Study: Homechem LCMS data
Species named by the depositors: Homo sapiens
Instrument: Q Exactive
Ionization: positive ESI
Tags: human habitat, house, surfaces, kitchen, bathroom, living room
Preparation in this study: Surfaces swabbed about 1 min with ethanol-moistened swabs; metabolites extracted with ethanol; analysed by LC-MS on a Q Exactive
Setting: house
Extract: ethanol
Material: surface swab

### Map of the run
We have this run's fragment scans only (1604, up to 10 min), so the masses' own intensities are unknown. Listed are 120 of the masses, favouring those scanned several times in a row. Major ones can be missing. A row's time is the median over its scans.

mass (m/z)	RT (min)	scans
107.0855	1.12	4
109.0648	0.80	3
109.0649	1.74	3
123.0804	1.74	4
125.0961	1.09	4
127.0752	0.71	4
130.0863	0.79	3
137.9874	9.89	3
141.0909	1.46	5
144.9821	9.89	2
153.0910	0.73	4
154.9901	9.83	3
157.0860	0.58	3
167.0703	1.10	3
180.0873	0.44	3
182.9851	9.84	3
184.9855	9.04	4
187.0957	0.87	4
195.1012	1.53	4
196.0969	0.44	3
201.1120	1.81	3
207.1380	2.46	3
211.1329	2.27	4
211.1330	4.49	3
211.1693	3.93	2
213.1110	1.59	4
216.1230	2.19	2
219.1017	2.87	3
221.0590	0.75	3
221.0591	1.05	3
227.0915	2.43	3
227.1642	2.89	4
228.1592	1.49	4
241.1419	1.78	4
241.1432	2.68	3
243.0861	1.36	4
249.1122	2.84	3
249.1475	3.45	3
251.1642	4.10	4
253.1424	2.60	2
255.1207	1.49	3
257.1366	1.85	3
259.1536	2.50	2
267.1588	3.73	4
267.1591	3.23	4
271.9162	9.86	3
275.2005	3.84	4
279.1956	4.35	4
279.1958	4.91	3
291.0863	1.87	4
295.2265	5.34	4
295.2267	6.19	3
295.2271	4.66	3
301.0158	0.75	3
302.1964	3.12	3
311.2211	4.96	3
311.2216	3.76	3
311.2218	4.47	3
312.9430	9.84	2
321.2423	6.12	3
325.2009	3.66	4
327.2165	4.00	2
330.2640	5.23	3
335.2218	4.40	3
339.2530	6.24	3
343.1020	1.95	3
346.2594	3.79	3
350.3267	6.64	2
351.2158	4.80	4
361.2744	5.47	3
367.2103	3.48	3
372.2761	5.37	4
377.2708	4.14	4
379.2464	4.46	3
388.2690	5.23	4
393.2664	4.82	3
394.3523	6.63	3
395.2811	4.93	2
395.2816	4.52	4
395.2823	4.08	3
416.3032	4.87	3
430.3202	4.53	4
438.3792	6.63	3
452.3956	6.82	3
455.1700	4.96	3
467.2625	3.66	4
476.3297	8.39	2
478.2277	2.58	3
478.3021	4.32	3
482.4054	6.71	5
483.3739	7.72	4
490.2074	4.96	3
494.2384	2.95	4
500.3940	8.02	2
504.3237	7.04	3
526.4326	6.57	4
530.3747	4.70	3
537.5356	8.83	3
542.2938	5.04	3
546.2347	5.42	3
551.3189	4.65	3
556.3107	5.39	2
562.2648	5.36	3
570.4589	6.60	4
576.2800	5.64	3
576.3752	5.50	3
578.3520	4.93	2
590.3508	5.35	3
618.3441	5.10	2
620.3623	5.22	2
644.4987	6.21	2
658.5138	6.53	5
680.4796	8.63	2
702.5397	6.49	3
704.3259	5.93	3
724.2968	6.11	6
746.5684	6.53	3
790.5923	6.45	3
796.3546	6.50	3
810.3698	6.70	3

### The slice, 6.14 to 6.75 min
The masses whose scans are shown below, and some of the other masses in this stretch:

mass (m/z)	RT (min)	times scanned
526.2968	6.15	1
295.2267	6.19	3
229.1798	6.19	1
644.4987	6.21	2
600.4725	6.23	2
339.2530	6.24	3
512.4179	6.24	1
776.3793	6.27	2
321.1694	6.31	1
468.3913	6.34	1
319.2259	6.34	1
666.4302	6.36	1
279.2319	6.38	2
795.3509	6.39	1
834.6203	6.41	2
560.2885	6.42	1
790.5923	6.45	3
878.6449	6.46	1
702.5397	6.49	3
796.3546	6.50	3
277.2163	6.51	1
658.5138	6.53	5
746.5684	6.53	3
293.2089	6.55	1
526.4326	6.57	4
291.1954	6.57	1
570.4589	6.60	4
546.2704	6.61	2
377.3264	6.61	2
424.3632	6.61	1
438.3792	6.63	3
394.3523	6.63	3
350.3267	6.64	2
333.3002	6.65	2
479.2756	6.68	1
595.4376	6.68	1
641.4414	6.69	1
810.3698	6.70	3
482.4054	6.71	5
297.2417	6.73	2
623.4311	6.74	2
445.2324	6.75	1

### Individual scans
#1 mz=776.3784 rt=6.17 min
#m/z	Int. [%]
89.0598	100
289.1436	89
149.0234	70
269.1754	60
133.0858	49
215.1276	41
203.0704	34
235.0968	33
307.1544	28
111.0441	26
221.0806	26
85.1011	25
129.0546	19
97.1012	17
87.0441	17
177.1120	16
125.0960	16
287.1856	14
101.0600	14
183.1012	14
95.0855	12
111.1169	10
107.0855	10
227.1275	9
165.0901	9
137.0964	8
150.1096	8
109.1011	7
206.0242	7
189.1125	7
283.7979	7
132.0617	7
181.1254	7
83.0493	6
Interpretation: Low-mass fragments fit 137.0964 C9H13O+, 129.0546 C6H9O3+, 111.1169 C8H15+, 111.0441 C6H7O2+, 109.1011 C8H13+, 107.0855 C8H11+, 101.0600 C5H9O2+, 97.1012 C7H13+, 95.0855 C7H11+, 89.0598 C4H9O2+, 87.0441 C4H7O2+, 85.1011 C6H13+, 83.0493 C5H7O+. Commonly read as 89.0598 (polyethylene glycol unit), though other structures fit.

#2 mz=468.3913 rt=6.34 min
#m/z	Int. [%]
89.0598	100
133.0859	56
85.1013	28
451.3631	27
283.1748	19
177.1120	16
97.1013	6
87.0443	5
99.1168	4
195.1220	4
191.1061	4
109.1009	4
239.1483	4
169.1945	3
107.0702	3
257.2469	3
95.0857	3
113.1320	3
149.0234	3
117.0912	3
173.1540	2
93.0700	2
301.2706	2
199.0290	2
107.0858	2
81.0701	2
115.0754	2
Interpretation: Likely formula C24H50O7 ([M+NH4]+, ion C24H54NO7+). Likely class: Organooxygen compounds.
Structure candidates for C24H50O7 [M+NH4]+, most likely first: Hexaethylene glycol monododecyl ether, CCCCCCCCCCCCOCCOCCOCCOCCOCCOCCO, p=0.38; CCCCCCCCCCC(C)OCCOCCOCCOCCOCCOCCO (in silico), p=0.05; none of these, p=0.57
Annotated peaks: 85.1013: C6H13+; 87.0443: C4H7O2+; 97.1013: C7H13+; 99.1168: C7H15+; 283.1748: C12H27O7+; 451.3631: C24H51O7+

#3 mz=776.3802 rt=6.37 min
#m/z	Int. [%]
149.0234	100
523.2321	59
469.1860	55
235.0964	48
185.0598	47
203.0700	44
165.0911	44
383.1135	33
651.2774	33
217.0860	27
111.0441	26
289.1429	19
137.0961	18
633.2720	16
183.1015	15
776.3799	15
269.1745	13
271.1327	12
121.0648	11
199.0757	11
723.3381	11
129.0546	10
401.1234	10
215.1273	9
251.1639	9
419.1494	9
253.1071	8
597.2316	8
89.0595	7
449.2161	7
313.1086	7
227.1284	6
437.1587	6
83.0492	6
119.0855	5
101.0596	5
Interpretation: Low-mass fragments fit 137.0961 C9H13O+, 129.0546 C6H9O3+, 121.0648 C8H9O+, 119.0855 C9H11+, 111.0441 C6H7O2+, 101.0596 C5H9O2+, 89.0595 C4H9O2+, 83.0492 C5H7O+.

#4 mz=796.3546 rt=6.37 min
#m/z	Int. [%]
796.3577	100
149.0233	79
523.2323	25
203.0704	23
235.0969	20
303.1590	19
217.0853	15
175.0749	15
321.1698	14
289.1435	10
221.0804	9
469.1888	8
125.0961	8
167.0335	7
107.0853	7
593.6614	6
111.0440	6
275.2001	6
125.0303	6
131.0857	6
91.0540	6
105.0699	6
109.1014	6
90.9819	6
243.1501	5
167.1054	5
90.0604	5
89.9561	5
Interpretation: Low-mass fragments fit 131.0857 C10H11+, 111.0440 C6H7O2+, 109.1014 C8H13+, 107.0853 C8H11+, 105.0699 C8H9+, 91.0540 C7H7+.

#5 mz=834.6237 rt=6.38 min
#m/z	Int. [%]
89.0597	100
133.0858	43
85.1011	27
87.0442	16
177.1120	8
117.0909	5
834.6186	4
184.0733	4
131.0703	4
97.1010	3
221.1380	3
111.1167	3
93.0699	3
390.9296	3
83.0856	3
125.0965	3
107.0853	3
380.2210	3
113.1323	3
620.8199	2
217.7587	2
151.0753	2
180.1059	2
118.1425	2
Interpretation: Low-mass fragments fit 117.0909 C6H13O2+, 89.0597 C4H9O2+, 87.0442 C4H7O2+, 85.1011 C6H13+. Commonly read as 89.0597 (polyethylene glycol unit), though other structures fit.

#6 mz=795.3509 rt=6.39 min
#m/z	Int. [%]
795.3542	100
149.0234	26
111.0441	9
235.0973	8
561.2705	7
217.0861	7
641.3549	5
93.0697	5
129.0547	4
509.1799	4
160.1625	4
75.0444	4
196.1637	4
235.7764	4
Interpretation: Low-mass fragments fit 129.0547 C6H9O3+, 111.0441 C6H7O2+, 93.0697 C7H9+, 75.0444 C3H7O2+.

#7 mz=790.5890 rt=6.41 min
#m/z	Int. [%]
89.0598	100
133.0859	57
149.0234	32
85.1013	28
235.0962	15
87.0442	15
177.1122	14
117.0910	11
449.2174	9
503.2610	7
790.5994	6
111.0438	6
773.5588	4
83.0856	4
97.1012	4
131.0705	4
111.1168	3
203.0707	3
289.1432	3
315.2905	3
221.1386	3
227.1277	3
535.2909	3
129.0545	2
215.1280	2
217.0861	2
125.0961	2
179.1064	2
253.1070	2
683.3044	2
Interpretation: Ion formula probably C39H84NO14+. A better scan would help confirm this.
Structure candidates for C39H80O14 [M+NH4]+, most likely first: CCCCCCCCCCCCCOCCOCCOCCOCCOCCOCCOCCOCCOCCOCCOCCOCCOCCO, p=0.19; none of these, p=0.81
Annotated peaks: 83.0856: C6H11+; 85.1013: C6H13+; 87.0442: C4H7O2+; 89.0598: C4H9O2+; 97.1012: C7H13+; 111.0438: C6H7O2+; 117.0910: C6H13O2+; 149.0234: C8H5O3+; 177.1122: C8H17O4+; 235.0962: C13H15O4+; 773.5588: C39H81O14+

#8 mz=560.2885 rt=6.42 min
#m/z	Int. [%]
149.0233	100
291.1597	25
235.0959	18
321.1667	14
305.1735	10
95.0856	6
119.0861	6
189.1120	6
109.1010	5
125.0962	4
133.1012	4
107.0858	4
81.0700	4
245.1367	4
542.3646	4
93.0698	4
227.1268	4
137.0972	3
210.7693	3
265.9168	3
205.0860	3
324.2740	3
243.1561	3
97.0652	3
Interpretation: Low-mass fragments fit 119.0861 C9H11+, 95.0856 C7H11+.

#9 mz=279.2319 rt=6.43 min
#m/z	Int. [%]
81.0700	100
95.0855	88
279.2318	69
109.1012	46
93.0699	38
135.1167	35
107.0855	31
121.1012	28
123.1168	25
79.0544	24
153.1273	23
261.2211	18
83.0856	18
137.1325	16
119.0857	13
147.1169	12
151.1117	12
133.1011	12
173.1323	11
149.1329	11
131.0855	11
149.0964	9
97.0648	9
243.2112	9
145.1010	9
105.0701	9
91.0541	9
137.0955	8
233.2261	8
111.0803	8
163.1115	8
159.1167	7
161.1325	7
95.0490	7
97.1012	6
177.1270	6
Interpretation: Composition C18H31O2+; not identified further. Likely class: Fatty Acyls.
Annotated peaks: 79.0544: C6H7+; 81.0700: C6H9+; 83.0856: C6H11+; 91.0541: C7H7+; 93.0699: C7H9+; 95.0490: C6H7O+; 95.0855: C7H11+; 97.0648: C6H9O+; 97.1012: C7H13+; 105.0701: C8H9+; 107.0855: C8H11+; 109.1012: C8H13+; 111.0803: C7H11O+; 119.0857: C9H11+; 123.1168: C9H15+; 131.0855: C10H11+; 135.1167: C10H15+; 137.0955: C9H13O+; 137.1325: C10H17+; 145.1010: C11H13+; 147.1169: C11H15+; 149.0964: C10H13O+; 149.1329: C11H17+; 151.1117: C10H15O+; 153.1273: C10H17O+; 161.1325: C12H17+; 163.1115: C11H15O+; 177.1270: C12H17O+; 233.2261: C17H29+; 243.2112: C18H27+; 261.2211: C18H29O+; 279.2318: precursor

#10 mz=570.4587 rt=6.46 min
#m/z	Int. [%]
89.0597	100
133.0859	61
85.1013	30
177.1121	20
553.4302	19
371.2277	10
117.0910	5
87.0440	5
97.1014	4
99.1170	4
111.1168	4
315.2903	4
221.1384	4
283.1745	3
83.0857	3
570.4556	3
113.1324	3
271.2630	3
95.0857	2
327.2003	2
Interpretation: Level 3: related to the [M+NH4]+ ion of Polidocanol, CCCCCCCCCCCCOCCOCCOCCOCCOCCOCCOCCOCCOCCO, with -CH2O (-30.0106 Da). 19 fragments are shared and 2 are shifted. Formula C29H60O9, [M+NH4]+. The scaffold is a hypothesis.
Annotated peaks: 83.0857: C6H11+; 85.1013: C6H13+; 87.0440: C4H7O2+; 89.0597: C4H9O2+; 97.1014: C7H13+; 99.1170: C7H15+; 111.1168: C8H15+; 113.1324: C8H17+; 117.0910: C6H13O2+; 177.1121: C8H17O4+; 221.1384: C10H21O5+; 271.2630: C17H35O2+; 283.1745: C12H27O7+; 327.2003: C14H31O8+; 371.2277: C16H35O9+; 553.4302: C29H61O9+; 570.4556: precursor

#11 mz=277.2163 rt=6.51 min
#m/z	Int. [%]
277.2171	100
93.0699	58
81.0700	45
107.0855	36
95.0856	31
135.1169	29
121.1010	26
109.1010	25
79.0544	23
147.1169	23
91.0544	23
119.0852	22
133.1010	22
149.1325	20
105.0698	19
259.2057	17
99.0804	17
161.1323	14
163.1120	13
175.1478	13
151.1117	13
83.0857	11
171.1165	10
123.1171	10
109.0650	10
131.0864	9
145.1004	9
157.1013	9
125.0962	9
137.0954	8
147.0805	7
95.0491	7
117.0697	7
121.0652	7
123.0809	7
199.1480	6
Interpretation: Composition C18H29O2+; not identified further.
Annotated peaks: 79.0544: C6H7+; 81.0700: C6H9+; 83.0857: C6H11+; 91.0544: C7H7+; 93.0699: C7H9+; 95.0491: C6H7O+; 95.0856: C7H11+; 99.0804: C6H11O+; 105.0698: C8H9+; 107.0855: C8H11+; 109.0650: C7H9O+; 109.1010: C8H13+; 117.0697: C9H9+; 119.0852: C9H11+; 121.0652: C8H9O+; 123.1171: C9H15+; 131.0864: C10H11+; 135.1169: C10H15+; 137.0954: C9H13O+; 145.1004: C11H13+; 147.0805: C10H11O+; 147.1169: C11H15+; 149.1325: C11H17+; 151.1117: C10H15O+; 161.1323: C12H17+; 163.1120: C11H15O+; 175.1478: C13H19+; 199.1480: C15H19+; 259.2057: C18H27O+; 277.2171: precursor

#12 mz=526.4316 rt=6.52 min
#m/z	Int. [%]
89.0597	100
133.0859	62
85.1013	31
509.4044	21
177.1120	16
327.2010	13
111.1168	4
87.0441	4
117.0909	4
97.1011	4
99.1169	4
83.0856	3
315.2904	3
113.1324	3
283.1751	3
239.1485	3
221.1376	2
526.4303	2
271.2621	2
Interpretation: Likely formula C27H56O8 ([M+NH4]+, ion C27H60NO8+). Likely class: Organooxygen compounds.
Structure candidates for C27H56O8 [M+NH4]+, most likely first: CCCCCCCCCCCCCOCCOCCOCCOCCOCCOCCOCCO, p=0.19; CCCCCCCCCCCC(C)OCCOCCOCCOCCOCCOCCOCCO (in silico), p=0.10; none of these, p=0.71
Annotated peaks: 85.1013: C6H13+; 111.1168: C8H15+; 327.2010: C14H31O8+; 509.4044: C27H57O8+; 526.4303: precursor

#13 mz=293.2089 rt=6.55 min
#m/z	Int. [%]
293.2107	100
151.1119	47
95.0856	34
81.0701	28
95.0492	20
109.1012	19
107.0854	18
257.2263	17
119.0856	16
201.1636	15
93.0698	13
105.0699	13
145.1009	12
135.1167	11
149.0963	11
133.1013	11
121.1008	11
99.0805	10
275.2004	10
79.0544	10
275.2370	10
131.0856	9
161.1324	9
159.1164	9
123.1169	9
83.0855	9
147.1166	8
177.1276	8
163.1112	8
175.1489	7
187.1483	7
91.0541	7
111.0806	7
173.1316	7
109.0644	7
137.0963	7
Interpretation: Ranked ion formulas (unconfirmed): C16H30NaO3+, score 0.16. Low-mass fragments fit 159.1164 C12H15+, 147.1166 C11H15+, 123.1169 C9H15+, 111.0806 C7H11O+, 109.1012 C8H13+, 99.0805 C6H11O+, 95.0856 C7H11+, 93.0698 C7H9+, 91.0541 C7H7+, 83.0855 C6H11+, 81.0701 C6H9+, 79.0544 C6H7+. Commonly read as 91.0541 (benzyl or tropylium), though other structures fit.

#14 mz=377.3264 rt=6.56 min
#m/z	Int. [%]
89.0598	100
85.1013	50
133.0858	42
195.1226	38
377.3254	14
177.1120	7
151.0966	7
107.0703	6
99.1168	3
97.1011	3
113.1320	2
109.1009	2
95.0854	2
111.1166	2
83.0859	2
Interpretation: Likely formula C21H44O5 ([M+H]+, ion C21H45O5+).
Structure candidates for C21H44O5 [M+H]+, most likely first: 2-[2-[2-(2-tridecoxyethoxy)ethoxy]ethoxy]ethanol, CCCCCCCCCCCCCOCCOCCOCCOCCO, p=0.43; 2-[2-[2-[2-(11-methyldodecoxy)ethoxy]ethoxy]ethoxy]ethanol, CC(C)CCCCCCCCCCOCCOCCOCCOCCO, p=0.05; none of these, p=0.52
Annotated peaks: 85.1013: C6H13+; 107.0703: C4H11O3+; 151.0966: C6H15O4+; 195.1226: C8H19O5+; 377.3254: precursor

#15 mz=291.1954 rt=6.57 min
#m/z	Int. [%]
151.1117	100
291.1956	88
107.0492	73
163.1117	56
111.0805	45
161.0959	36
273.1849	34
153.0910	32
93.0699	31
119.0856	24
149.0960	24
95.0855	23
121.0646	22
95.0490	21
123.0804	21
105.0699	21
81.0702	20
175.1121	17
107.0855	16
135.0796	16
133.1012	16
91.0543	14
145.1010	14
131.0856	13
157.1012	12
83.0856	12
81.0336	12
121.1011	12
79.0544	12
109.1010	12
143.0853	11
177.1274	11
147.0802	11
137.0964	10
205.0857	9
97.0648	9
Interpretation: Composition C18H27O3+; not identified further.
Annotated peaks: 79.0544: C6H7+; 81.0336: C5H5O+; 81.0702: C6H9+; 83.0856: C6H11+; 91.0543: C7H7+; 93.0699: C7H9+; 95.0490: C6H7O+; 95.0855: C7H11+; 97.0648: C6H9O+; 105.0699: C8H9+; 107.0492: C7H7O+; 107.0855: C8H11+; 109.1010: C8H13+; 111.0805: C7H11O+; 119.0856: C9H11+; 121.0646: C8H9O+; 131.0856: C10H11+; 137.0964: C9H13O+; 143.0853: C11H11+; 145.1010: C11H13+; 147.0802: C10H11O+; 149.0960: C10H13O+; 151.1117: C10H15O+; 153.0910: C9H13O2+; 157.1012: C12H13+; 161.0959: C11H13O+; 163.1117: C11H15O+; 175.1121: C12H15O+; 177.1274: C12H17O+; 205.0857: C12H13O3+; 273.1849: C18H25O2+; 291.1956: precursor

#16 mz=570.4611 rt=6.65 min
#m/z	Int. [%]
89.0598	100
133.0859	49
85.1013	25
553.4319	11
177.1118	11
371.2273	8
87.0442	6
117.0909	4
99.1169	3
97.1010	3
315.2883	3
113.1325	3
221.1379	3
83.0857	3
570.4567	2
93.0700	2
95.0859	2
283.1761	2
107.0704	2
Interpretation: Likely formula C29H60O9 ([M+NH4]+, ion C29H64NO9+). Likely class: Organooxygen compounds.
Annotated peaks: 85.1013: C6H13+; 87.0442: C4H7O2+; 89.0598: C4H9O2+; 177.1118: C8H17O4+; 371.2273: C16H35O9+; 553.4319: C29H61O9+; 570.4567: precursor

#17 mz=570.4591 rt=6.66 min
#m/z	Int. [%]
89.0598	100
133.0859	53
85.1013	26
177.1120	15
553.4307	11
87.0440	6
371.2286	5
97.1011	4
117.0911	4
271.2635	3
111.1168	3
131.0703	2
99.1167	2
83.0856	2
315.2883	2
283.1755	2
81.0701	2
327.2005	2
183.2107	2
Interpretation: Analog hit: Polidocanol | CCCCCCCCCCCCOCCOCCOCCOCCOCCOCCOCCOCCOCCO | [M+NH4]+ | delta -30.0106 | -CH2O. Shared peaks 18, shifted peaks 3. That gives C29H60O9 ([M+NH4]+). The formula is firmer than the structure.
Annotated peaks: 83.0856: C6H11+; 85.1013: C6H13+; 87.0440: C4H7O2+; 89.0598: C4H9O2+; 97.1011: C7H13+; 99.1167: C7H15+; 111.1168: C8H15+; 117.0911: C6H13O2+; 131.0703: C6H11O3+; 177.1120: C8H17O4+; 183.2107: C13H27+; 271.2635: C17H35O2+; 283.1755: C12H27O7+; 327.2005: C14H31O8+; 371.2286: C16H35O9+; 553.4307: C29H61O9+

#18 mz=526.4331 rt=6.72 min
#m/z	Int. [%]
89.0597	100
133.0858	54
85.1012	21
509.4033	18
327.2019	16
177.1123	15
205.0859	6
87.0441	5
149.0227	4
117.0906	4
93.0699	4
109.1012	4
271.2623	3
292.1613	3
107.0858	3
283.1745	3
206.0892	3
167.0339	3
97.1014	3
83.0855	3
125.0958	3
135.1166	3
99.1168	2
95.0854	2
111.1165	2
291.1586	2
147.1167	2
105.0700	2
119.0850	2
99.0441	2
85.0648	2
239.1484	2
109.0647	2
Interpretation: Likely formula C27H56O8 ([M+NH4]+, ion C27H60NO8+). Likely class: Organooxygen compounds.
Structure candidates for C27H56O8 [M+NH4]+, most likely first: CCCCCCCCCCCCCOCCOCCOCCOCCOCCOCCOCCO, p=0.19; CCCCCCCCCCCC(C)OCCOCCOCCOCCOCCOCCOCCO (in silico), p=0.10; none of these, p=0.71
Annotated peaks: 85.1012: C6H13+; 87.0441: C4H7O2+; 327.2019: C14H31O8+; 509.4033: C27H57O8+

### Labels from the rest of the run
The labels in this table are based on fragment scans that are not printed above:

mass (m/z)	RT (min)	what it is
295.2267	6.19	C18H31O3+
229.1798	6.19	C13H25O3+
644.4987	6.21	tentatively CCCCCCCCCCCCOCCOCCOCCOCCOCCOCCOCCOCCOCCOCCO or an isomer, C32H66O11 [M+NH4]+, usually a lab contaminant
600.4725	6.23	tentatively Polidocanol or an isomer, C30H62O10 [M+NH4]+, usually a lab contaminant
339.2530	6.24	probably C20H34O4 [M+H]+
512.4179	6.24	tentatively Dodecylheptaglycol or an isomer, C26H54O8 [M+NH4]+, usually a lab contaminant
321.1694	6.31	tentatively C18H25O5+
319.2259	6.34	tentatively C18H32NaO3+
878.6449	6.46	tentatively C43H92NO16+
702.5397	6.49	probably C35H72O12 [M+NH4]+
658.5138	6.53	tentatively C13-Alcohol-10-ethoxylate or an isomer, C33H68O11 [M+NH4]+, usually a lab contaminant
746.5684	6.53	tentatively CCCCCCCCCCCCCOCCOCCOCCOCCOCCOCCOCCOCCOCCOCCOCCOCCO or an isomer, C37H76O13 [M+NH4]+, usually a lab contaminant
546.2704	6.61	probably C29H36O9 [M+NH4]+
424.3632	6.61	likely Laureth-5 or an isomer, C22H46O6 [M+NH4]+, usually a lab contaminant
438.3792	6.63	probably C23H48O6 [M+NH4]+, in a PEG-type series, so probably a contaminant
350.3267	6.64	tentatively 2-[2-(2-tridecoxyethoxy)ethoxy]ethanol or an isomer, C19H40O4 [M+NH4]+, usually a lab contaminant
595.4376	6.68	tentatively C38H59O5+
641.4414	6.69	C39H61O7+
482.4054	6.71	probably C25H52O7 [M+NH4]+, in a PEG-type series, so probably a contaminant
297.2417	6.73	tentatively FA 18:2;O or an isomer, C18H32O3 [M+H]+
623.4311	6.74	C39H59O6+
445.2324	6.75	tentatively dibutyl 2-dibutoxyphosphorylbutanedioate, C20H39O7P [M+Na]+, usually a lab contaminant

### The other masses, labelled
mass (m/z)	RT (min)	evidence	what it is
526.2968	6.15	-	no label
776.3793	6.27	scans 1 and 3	no label
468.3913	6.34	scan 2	probably C24H50O7 [M+NH4]+, in a PEG-type series, so probably a contaminant
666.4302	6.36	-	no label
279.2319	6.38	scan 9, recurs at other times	C18H31O2+ (perhaps background, or a peak's tail)
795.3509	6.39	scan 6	no label
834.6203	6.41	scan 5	no label
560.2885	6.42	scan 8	no label
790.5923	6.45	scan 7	tentatively C39H84NO14+
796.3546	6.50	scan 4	no label
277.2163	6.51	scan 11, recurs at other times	C18H29O2+ (perhaps background, or a peak's tail)
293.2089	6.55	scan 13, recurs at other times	no label (perhaps background, or a peak's tail)
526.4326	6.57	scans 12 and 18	probably C27H56O8 [M+NH4]+, in a PEG-type series, so probably a contaminant
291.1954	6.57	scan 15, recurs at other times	C18H27O3+ (perhaps background, or a peak's tail)
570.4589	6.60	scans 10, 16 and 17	probably C29H60O9 [M+NH4]+, in a PEG-type series, so probably a contaminant
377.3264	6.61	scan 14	probably C21H44O5 [M+H]+
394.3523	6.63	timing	probably [M+NH4]+ of the molecule that gives 377.3264 (C21H44O5)
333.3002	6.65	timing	probably [M+H]+ of the molecule that gives 350.3267 (tentatively 2-[2-(2-tridecoxyethoxy)ethoxy]ethanol or an isomer), usually a lab contaminant
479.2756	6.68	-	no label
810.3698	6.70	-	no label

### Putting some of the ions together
- At 6.61 min, 2 masses probably come from one molecule, C21H44O5: 377.3264 [M+H]+ and 394.3523 [M+NH4]+.
- At 6.64 min, 2 masses probably come from one molecule, tentatively 2-[2-(2-tridecoxyethoxy)ethoxy]ethanol or an isomer (C19H40O4), usually a lab contaminant: 350.3267 [M+NH4]+ and 333.3002 [M+H]+.